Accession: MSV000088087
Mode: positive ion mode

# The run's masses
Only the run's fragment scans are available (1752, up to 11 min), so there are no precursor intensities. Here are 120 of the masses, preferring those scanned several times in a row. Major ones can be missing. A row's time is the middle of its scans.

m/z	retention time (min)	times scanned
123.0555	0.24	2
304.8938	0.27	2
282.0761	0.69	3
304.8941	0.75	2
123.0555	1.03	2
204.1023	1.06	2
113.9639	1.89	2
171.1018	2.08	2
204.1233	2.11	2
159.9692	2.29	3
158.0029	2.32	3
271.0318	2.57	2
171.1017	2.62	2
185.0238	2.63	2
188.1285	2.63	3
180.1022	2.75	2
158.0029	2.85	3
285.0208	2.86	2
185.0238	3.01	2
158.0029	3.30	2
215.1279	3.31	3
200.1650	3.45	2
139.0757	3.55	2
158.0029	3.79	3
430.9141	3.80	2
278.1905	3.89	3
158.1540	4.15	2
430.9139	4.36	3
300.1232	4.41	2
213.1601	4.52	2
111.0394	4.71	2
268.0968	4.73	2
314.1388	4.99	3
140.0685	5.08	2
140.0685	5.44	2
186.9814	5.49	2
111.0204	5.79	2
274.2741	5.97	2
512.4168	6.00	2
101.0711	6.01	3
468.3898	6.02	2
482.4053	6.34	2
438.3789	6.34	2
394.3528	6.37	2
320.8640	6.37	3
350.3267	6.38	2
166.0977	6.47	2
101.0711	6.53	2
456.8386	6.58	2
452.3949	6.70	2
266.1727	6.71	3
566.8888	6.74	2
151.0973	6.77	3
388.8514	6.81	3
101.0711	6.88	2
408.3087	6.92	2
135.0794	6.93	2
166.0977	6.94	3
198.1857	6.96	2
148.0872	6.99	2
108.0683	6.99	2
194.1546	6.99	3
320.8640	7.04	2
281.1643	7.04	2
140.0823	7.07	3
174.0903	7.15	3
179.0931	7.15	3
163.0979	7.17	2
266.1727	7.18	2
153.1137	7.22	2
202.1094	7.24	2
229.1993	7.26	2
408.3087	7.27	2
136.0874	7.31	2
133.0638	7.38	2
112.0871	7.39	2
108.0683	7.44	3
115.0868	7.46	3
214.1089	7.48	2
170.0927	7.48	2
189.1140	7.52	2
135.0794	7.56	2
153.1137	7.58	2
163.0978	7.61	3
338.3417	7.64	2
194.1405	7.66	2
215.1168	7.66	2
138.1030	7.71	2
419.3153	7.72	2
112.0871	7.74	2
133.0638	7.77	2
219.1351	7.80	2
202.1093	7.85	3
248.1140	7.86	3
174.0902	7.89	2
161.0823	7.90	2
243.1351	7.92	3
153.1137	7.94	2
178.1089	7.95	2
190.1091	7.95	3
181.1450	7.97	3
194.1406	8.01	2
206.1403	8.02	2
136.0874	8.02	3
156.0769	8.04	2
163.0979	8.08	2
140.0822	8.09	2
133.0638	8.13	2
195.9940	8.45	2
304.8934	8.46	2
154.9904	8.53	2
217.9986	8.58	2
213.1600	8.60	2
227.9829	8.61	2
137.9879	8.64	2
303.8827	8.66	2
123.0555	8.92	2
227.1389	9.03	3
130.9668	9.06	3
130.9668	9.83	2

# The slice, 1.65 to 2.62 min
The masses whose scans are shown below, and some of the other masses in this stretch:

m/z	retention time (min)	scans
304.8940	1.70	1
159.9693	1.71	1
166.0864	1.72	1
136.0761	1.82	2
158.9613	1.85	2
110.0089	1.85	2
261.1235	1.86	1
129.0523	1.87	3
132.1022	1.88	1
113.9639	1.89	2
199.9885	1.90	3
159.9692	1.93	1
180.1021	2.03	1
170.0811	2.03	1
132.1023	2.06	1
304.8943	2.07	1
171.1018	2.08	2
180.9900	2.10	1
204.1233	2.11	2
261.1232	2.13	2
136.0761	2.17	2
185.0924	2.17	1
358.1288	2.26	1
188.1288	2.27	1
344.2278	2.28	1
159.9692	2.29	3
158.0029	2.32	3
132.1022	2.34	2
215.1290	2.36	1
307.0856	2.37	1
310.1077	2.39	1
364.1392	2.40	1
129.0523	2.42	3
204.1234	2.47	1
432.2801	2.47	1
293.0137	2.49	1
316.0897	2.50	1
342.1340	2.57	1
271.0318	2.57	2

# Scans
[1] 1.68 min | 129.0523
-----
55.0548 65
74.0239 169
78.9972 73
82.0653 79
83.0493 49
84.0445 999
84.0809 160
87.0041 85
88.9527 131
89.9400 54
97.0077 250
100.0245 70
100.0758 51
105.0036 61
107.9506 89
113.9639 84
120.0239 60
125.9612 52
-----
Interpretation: Small ions: 84.0445 C4H6NO+, 74.0239 C2H4NO2+.

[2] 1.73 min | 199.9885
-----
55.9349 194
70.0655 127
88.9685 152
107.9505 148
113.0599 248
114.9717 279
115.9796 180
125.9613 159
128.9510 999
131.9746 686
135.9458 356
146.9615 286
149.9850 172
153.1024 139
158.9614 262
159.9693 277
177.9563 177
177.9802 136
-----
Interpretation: Reads as inorganic or metal-containing ion.

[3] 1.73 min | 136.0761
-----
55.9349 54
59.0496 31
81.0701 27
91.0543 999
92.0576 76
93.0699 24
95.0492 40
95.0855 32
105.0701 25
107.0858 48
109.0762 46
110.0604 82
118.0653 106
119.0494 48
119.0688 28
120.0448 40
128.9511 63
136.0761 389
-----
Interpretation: Ion formula C8H10NO+; adduct and structure open.
Peak assignments:
- 136.0761 C8H10NO+ (precursor)
- 119.0494 C8H7O+ (NH3 lost)
- 118.0653 C8H8N+ (H2O lost)
- 110.0604 C6H8NO+ (C2H2 lost)
- 95.0492 C6H7O+ (C2H3N lost)
- 91.0543 C7H7+ (CH3NO lost)

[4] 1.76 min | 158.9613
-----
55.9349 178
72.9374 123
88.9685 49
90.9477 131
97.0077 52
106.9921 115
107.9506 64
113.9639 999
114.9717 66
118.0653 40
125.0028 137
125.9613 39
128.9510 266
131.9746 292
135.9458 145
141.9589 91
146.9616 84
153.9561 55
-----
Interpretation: Reads as salt cluster ion.

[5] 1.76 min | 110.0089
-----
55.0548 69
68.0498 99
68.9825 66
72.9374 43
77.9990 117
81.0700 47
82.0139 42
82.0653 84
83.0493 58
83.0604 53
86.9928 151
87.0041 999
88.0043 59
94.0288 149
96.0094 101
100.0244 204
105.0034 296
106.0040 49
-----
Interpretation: Reads as magnesium adduct ion (MgC3H4NO2+).

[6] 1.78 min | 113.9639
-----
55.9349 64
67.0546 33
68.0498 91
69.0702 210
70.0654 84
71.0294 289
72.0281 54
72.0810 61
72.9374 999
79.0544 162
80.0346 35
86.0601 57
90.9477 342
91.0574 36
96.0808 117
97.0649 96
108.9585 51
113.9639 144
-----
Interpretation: Reads as iron adduct ion (FeC2H4NO+).

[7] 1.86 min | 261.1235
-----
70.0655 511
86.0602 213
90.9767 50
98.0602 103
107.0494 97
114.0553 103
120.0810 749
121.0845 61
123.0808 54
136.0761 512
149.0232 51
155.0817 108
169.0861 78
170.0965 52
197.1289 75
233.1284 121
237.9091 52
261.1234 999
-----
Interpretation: Ion formula C14H17N2O3+; adduct and structure open. Class: Carboxylic acids and derivatives.
Peak assignments:
- 261.1234 C14H17N2O3+ (precursor)
- 233.1284 C13H17N2O2+ (CO lost)
- 170.0965 C12H12N+ (C2H5NO3 lost)
- 169.0861 C9H13O3+ (C5H4N2 lost)
- 155.0817 C7H11N2O2+
- 149.0232 C8H5O3+
- 136.0761 C8H10NO+
- 123.0808 C8H11O+
- 120.0810 C8H10N+
- 114.0553 C5H8NO2+
- 107.0494 C7H7O+
- 98.0602 C5H8NO+
- 86.0602 C4H8NO+
- 70.0655 C4H8N+

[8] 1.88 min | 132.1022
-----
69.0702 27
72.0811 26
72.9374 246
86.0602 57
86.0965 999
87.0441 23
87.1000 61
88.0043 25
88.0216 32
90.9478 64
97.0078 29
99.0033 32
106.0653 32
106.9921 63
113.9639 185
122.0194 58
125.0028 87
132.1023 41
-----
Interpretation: C6H14NO2+; most likely C6H13NO2 as [M+H]+. No structure assigned. Class: Carboxylic acids and derivatives.
Ranked candidates for C6H13NO2 [M+H]+:
- 0.29 Leucine, CC(C)CC(N)C(=O)O
- 0.12 Isoleucine, CCC(C)C(N)C(=O)O
- 0.05 Norleucine, CCCCC(N)C(=O)O
- 0.54 none of these
Peak assignments:
- 132.1023 C6H14NO2+ (precursor)
- 86.0965 C5H12N+ (CH2O2 lost)
- 86.0602 C4H8NO+ (C2H6O lost)

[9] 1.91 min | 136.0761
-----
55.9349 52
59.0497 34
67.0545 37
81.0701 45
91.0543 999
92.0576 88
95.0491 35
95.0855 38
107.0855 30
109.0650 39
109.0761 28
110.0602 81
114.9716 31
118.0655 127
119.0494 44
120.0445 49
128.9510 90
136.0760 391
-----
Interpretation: Ion formula C8H10NO+; adduct and structure open. Possibly formed in the source.
Peak assignments:
- 136.0760 C8H10NO+ (precursor)
- 120.0445 C7H6NO+ (CH4 lost)
- 119.0494 C8H7O+ (NH3 lost)
- 118.0655 C8H8N+ (H2O lost)
- 110.0602 C6H8NO+ (C2H2 lost)
- 91.0543 C7H7+ (CH3NO lost)
- 81.0701 C6H9+ (C2HNO lost)

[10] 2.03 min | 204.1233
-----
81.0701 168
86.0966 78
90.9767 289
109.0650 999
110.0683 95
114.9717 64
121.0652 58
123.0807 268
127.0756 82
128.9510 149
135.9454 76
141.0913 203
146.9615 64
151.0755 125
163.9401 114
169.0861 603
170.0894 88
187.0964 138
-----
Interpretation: C9H18NO4+; most likely C9H14O4 as [M+NH4]+. No structure assigned.
Peak assignments:
- 187.0964 C9H15O4+ (NH3 lost)
- 169.0861 C9H13O3+ (H2O + NH3 lost)
- 151.0755 C9H11O2+ (2 H2O + NH3 lost)
- 141.0913 C8H13O2+ (CH5NO2 lost)
- 127.0756 C7H11O2+ (C2H7NO2 lost)
- 123.0807 C8H11O+
- 121.0652 C8H9O+
- 109.0650 C7H9O+
- 81.0701 C6H9+

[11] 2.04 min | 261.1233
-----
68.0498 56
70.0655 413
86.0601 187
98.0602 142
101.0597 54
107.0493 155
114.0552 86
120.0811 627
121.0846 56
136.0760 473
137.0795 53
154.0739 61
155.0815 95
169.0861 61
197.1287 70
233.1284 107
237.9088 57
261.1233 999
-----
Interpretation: Ion formula C14H17N2O3+; adduct and structure open. Class: Carboxylic acids and derivatives.
Peak assignments:
- 261.1233 C14H17N2O3+ (precursor)
- 233.1284 C13H17N2O2+ (CO lost)
- 169.0861 C9H13O3+ (C5H4N2 lost)
- 155.0815 C7H11N2O2+
- 136.0760 C8H10NO+
- 120.0811 C8H10N+
- 114.0552 C5H8NO2+
- 107.0493 C7H7O+
- 101.0597 C5H9O2+
- 98.0602 C5H8NO+
- 86.0601 C4H8NO+
- 70.0655 C4H8N+
- 68.0498 C4H6N+

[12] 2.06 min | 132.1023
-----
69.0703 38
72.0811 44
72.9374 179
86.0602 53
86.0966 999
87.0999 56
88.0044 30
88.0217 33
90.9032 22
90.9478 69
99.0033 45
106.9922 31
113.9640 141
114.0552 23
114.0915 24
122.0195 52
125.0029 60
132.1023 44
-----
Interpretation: C6H14NO2+; most likely C6H13NO2 as [M+H]+. No structure assigned. Class: Carboxylic acids and derivatives.
Ranked candidates for C6H13NO2 [M+H]+:
- 0.29 Leucine, CC(C)CC(N)C(=O)O
- 0.12 Isoleucine, CCC(C)C(N)C(=O)O
- 0.05 Norleucine, CCCCC(N)C(=O)O
- 0.54 none of these
Peak assignments:
- 132.1023 C6H14NO2+ (precursor)
- 86.0966 C5H12N+ (CH2O2 lost)
- 86.0602 C4H8NO+ (C2H6O lost)
- 72.0811 C4H10N+ (C2H4O2 lost)

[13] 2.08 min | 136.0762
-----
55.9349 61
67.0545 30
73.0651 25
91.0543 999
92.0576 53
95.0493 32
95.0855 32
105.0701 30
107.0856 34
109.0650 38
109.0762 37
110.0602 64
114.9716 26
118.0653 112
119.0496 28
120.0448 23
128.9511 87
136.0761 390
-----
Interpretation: Ion formula C8H10NO+; adduct and structure open. Possibly formed in the source.
Peak assignments:
- 136.0761 C8H10NO+ (precursor)
- 118.0653 C8H8N+ (H2O lost)
- 110.0602 C6H8NO+ (C2H2 lost)
- 91.0543 C7H7+ (CH3NO lost)

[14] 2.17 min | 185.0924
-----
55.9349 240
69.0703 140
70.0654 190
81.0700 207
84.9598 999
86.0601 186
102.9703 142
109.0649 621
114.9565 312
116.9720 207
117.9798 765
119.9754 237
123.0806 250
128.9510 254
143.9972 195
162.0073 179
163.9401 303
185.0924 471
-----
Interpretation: Best ion formula, uncertain: C8H13N2O3+. Another ion of the same compound would help confirm this. Much of the strong signal is not assigned to this ion.

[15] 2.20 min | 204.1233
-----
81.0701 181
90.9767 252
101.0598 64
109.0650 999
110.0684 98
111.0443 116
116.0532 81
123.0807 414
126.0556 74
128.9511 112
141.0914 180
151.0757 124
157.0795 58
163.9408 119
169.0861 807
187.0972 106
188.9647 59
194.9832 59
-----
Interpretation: C9H18NO4+; most likely C9H14O4 as [M+NH4]+. No structure assigned.
Ranked candidates for C9H14O4 [M+NH4]+:
- 0.06 3-(2,2-dimethyl-5-oxooxolan-3-yl)propanoic acid, CC1(C)OC(=O)CC1CCC(=O)O
- 0.04 3-hydroxy-5,5-dimethyl-3-(2-oxopropyl)oxolan-2-one, CC(=O)CC1(O)CC(C)(C)OC1=O
- 0.90 none of these
Peak assignments:
- 187.0972 C9H15O4+ (NH3 lost)
- 169.0861 C9H13O3+ (H2O + NH3 lost)
- 151.0757 C9H11O2+ (2 H2O + NH3 lost)
- 141.0914 C8H13O2+ (CH5NO2 lost)
- 123.0807 C8H11O+
- 111.0443 C6H7O2+
- 109.0650 C7H9O+
- 101.0598 C5H9O2+
- 81.0701 C6H9+

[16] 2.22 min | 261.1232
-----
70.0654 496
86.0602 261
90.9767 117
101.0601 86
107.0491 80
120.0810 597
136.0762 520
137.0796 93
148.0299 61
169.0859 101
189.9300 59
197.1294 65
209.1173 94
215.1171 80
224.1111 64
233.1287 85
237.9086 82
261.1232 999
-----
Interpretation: [M+H]+ of C14H16N2O3: cyclo(tyrosyl-prolyl), O=C1NC(Cc2ccc(O)cc2)C(=O)N2CCCC12, or an isomer much like it. Class: Carboxylic acids and derivatives.
Ranked candidates for C14H16N2O3 [M+H]+:
- 0.36 cyclo(tyrosyl-prolyl), O=C1NC(Cc2ccc(O)cc2)C(=O)N2CCCC12
- 0.08 cyclo(Phe-4-Hyp), O=C1C(Cc2ccccc2)N=C(O)C2CC(O)CN12
- 0.07 cyclo(-L-Phe-D-6-Hyp), O=C1C(Cc2ccccc2)N=C(O)C2(O)CCCN12
- 0.06 O=C1NC2CCCN(C2=O)C1Cc1ccc(O)cc1
- 0.43 none of these
Peak assignments:
- 261.1232 C14H17N2O3+ (precursor)
- 233.1287 C13H17N2O2+ (CO lost)
- 169.0859 C9H13O3+ (C5H4N2 lost)
- 136.0762 C8H10NO+
- 120.0810 C8H10N+
- 107.0491 C7H7O+
- 101.0601 C5H9O2+
- 86.0602 C4H8NO+
- 70.0654 C4H8N+

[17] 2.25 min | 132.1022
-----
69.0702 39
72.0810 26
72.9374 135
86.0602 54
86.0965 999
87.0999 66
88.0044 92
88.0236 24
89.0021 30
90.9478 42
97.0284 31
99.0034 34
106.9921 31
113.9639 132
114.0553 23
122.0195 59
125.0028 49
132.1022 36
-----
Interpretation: C6H14NO2+; most likely C6H13NO2 as [M+H]+. No structure assigned. Class: Carboxylic acids and derivatives.
Ranked candidates for C6H13NO2 [M+H]+:
- 0.28 Leucine, CC(C)CC(N)C(=O)O
- 0.12 Isoleucine, CCC(C)C(N)C(=O)O
- 0.05 Norleucine, CCCCC(N)C(=O)O
- 0.55 none of these
Peak assignments:
- 132.1022 C6H14NO2+ (precursor)
- 86.0965 C5H12N+ (CH2O2 lost)
- 86.0602 C4H8NO+ (C2H6O lost)

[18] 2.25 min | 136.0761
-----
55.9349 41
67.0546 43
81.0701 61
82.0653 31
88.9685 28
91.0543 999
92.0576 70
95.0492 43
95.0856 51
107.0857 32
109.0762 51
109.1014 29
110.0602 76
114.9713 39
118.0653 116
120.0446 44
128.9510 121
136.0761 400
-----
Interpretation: Ion formula C8H10NO+; adduct and structure open. Possibly formed in the source.
Peak assignments:
- 136.0761 C8H10NO+ (precursor)
- 120.0446 C7H6NO+ (CH4 lost)
- 118.0653 C8H8N+ (H2O lost)
- 110.0602 C6H8NO+ (C2H2 lost)
- 95.0492 C6H7O+ (C2H3N lost)
- 91.0543 C7H7+ (CH3NO lost)
- 81.0701 C6H9+ (C2HNO lost)
- 67.0546 C5H7+ (C3H3NO lost)

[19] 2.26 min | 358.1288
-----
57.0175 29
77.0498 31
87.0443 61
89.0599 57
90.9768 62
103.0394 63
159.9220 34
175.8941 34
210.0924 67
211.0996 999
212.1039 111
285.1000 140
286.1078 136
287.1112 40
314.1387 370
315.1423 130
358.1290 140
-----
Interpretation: Neutral losses: CO2 to 314.1387. Formula candidates: C19H20NO6+, score 0.94. Top candidate: [M+H]+ of C19H19NO6. If C19H20NO6+: assigned product ions: 314.1387 C18H20NO4+, 286.1078 C16H16NO4+, 210.0924 C14H12NO+, 103.0394 C4H7O3+, 89.0599 C4H9O2+, 87.0443 C4H7O2+.

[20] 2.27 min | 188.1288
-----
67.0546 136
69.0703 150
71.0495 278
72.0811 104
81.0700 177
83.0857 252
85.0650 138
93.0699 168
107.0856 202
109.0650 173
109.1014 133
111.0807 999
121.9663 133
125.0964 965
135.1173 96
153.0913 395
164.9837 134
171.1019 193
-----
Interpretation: C9H18NO3+; most likely C9H14O3 as [M+NH4]+. No structure assigned.
Peak assignments:
- 171.1019 C9H15O3+ (NH3 lost)
- 153.0913 C9H13O2+ (H2O + NH3 lost)
- 125.0964 C8H13O+ (CH5NO2 lost)
- 111.0807 C7H11O+ (C2H7NO2 lost)
- 109.1014 C8H13+ (CH5NO3 lost)
- 109.0650 C7H9O+
- 107.0856 C8H11+
- 93.0699 C7H9+
- 85.0650 C5H9O+
- 83.0857 C6H11+
- 81.0700 C6H9+
- 71.0495 C4H7O+
- 69.0703 C5H9+
- 67.0546 C5H7+

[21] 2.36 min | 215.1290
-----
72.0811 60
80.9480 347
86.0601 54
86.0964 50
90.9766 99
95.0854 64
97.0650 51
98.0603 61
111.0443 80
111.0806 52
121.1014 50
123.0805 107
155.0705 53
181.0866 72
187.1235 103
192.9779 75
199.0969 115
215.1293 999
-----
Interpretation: Small ions: 155.0705 C8H11O3+, 123.0805 C8H11O+, 121.1014 C9H13+, 111.0806 C7H11O+, 111.0443 C6H7O2+, 97.0650 C6H9O+, 95.0854 C7H11+, 86.0964 C5H12N+, 72.0811 C4H10N+.

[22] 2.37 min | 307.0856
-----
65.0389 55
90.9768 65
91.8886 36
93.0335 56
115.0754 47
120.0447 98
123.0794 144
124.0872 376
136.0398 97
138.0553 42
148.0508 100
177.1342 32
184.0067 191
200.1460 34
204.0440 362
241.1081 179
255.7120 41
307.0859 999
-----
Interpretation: Likely Cc1cc(C)nc(NS(=O)(=O)c2ccc(NC=O)cc2)n1 (C13H14N4O3S, [M+H]+). Class: Benzene and substituted derivatives.
Ranked candidates for C13H14N4O3S [M+H]+:
- 0.71 Cc1cc(C)nc(NS(=O)(=O)c2ccc(NC=O)cc2)n1
- 0.29 none of these
Peak assignments:
- 307.0859 C13H15N4O3S+ (precursor)
- 241.1081 C13H13N4O+ (H2O2S lost)
- 204.0440 C6H10N3O3S+
- 184.0067 C7H6NO3S+
- 148.0508 C7H6N3O+
- 138.0553 C7H8NO2+
- 136.0398 C7H6NO2+
- 124.0872 C6H10N3+
- 123.0794 C6H9N3+•
- 120.0447 C7H6NO+
- 115.0754 C6H11O2+
- 93.0335 C6H5O+
- 65.0389 C5H5+

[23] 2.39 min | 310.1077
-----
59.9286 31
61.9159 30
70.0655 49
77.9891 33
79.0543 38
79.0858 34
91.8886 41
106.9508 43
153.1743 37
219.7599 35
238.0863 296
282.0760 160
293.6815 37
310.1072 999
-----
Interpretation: C18H16NO4+; most likely C18H15NO4 as [M+H]+. No structure assigned.
Ranked candidates for C18H15NO4 [M+H]+:
- 0.26 ethyl 4-(1,3-dioxo-4H-isoquinolin-2-yl)benzoate, CCOC(=O)c1ccc(N2C(=O)Cc3ccccc3C2=O)cc1
- 0.05 CCn1c(-c2cccc(O)c2)cc(=O)c2cc(C(=O)O)ccc21
- 0.03 ethyl N-(2-oxo-3-phenylchromen-7-yl)carbamate, CCOC(=O)Nc1ccc2cc(-c3ccccc3)c(=O)oc2c1
- 0.03 2-(3-ethoxy-4-hydroxyphenyl)quinoline-4-carboxylic acid, CCOc1cc(-c2cc(C(=O)O)c3ccccc3n2)ccc1O
- 0.63 none of these
Peak assignments:
- 310.1072 C18H16NO4+ (precursor)
- 282.0760 C16H12NO4+ (C2H4 lost)
- 238.0863 C15H12NO2+ (C3H4O2 lost)
- 79.0543 C6H7+
- 70.0655 C4H8N+

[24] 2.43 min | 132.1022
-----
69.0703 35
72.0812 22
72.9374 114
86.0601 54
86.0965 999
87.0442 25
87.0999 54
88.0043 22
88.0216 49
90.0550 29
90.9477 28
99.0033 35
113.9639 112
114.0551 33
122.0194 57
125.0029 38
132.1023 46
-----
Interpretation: C6H14NO2+; most likely C6H13NO2 as [M+H]+. No structure assigned. Class: Carboxylic acids and derivatives.
Ranked candidates for C6H13NO2 [M+H]+:
- 0.29 Leucine, CC(C)CC(N)C(=O)O
- 0.12 Isoleucine, CCC(C)C(N)C(=O)O
- 0.05 Norleucine, CCCCC(N)C(=O)O
- 0.54 none of these
Peak assignments:
- 132.1023 C6H14NO2+ (precursor)
- 86.0965 C5H12N+ (CH2O2 lost)
- 86.0601 C4H8NO+ (C2H6O lost)

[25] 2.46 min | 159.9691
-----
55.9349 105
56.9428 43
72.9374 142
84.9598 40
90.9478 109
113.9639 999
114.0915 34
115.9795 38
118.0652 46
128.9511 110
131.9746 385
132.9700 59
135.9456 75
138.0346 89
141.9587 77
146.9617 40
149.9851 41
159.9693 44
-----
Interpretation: Reads as inorganic or metal-containing ion.

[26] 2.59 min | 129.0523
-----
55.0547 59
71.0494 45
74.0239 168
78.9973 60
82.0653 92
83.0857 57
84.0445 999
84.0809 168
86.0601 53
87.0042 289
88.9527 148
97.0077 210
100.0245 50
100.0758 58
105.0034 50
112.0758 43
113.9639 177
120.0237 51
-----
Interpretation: Small ions: 84.0445 C4H6NO+, 74.0239 C2H4NO2+.

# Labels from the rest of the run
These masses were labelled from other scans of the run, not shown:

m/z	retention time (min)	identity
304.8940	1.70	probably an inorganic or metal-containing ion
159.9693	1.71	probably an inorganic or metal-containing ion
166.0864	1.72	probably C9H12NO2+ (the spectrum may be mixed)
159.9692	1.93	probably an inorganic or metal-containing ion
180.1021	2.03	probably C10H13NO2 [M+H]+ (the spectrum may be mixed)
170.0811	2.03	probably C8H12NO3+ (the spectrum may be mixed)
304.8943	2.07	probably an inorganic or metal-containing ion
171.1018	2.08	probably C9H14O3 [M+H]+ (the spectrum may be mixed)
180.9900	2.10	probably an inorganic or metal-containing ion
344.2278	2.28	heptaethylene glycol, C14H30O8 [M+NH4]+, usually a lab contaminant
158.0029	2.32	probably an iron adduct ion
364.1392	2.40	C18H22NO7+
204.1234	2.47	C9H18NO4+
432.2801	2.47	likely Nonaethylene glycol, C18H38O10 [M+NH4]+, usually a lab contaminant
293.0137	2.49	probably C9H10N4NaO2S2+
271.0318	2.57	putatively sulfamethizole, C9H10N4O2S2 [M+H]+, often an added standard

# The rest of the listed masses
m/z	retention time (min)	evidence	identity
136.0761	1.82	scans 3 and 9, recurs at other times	C8H10NO+ (perhaps background, or a peak's tail)
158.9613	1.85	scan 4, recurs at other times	probably a salt cluster ion (perhaps background, or a peak's tail)
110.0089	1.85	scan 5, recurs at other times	probably a magnesium adduct ion (perhaps background, or a peak's tail)
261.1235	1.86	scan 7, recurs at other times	C14H17N2O3+ (perhaps background, or a peak's tail)
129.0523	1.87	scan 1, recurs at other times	unassigned (perhaps background, or a peak's tail)
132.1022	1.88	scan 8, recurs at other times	probably C6H13NO2 [M+H]+ (perhaps background, or a peak's tail)
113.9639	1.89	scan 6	probably an iron adduct ion
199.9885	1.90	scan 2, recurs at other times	probably an inorganic or metal-containing ion (perhaps background, or a peak's tail)
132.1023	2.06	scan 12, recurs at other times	probably C6H13NO2 [M+H]+ (perhaps background, or a peak's tail)
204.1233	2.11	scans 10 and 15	probably C9H14O4 [M+NH4]+
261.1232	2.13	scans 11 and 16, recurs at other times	cyclo(tyrosyl-prolyl) or an isomer, C14H16N2O3 [M+H]+ (perhaps background, or a peak's tail)
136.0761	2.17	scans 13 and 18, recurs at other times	C8H10NO+ (perhaps background, or a peak's tail)
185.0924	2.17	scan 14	tentatively C8H13N2O3+ (the spectrum may be mixed)
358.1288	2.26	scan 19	unassigned
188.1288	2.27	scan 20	probably C9H14O3 [M+NH4]+
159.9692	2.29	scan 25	probably an inorganic or metal-containing ion
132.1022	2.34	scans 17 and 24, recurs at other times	probably C6H13NO2 [M+H]+ (perhaps background, or a peak's tail)
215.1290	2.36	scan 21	unassigned
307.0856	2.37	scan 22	likely Cc1cc(C)nc(NS(=O)(=O)c2ccc(NC=O)cc2)n1, C13H14N4O3S [M+H]+
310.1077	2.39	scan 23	probably C18H15NO4 [M+H]+
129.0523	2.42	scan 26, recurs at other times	unassigned (perhaps background, or a peak's tail)
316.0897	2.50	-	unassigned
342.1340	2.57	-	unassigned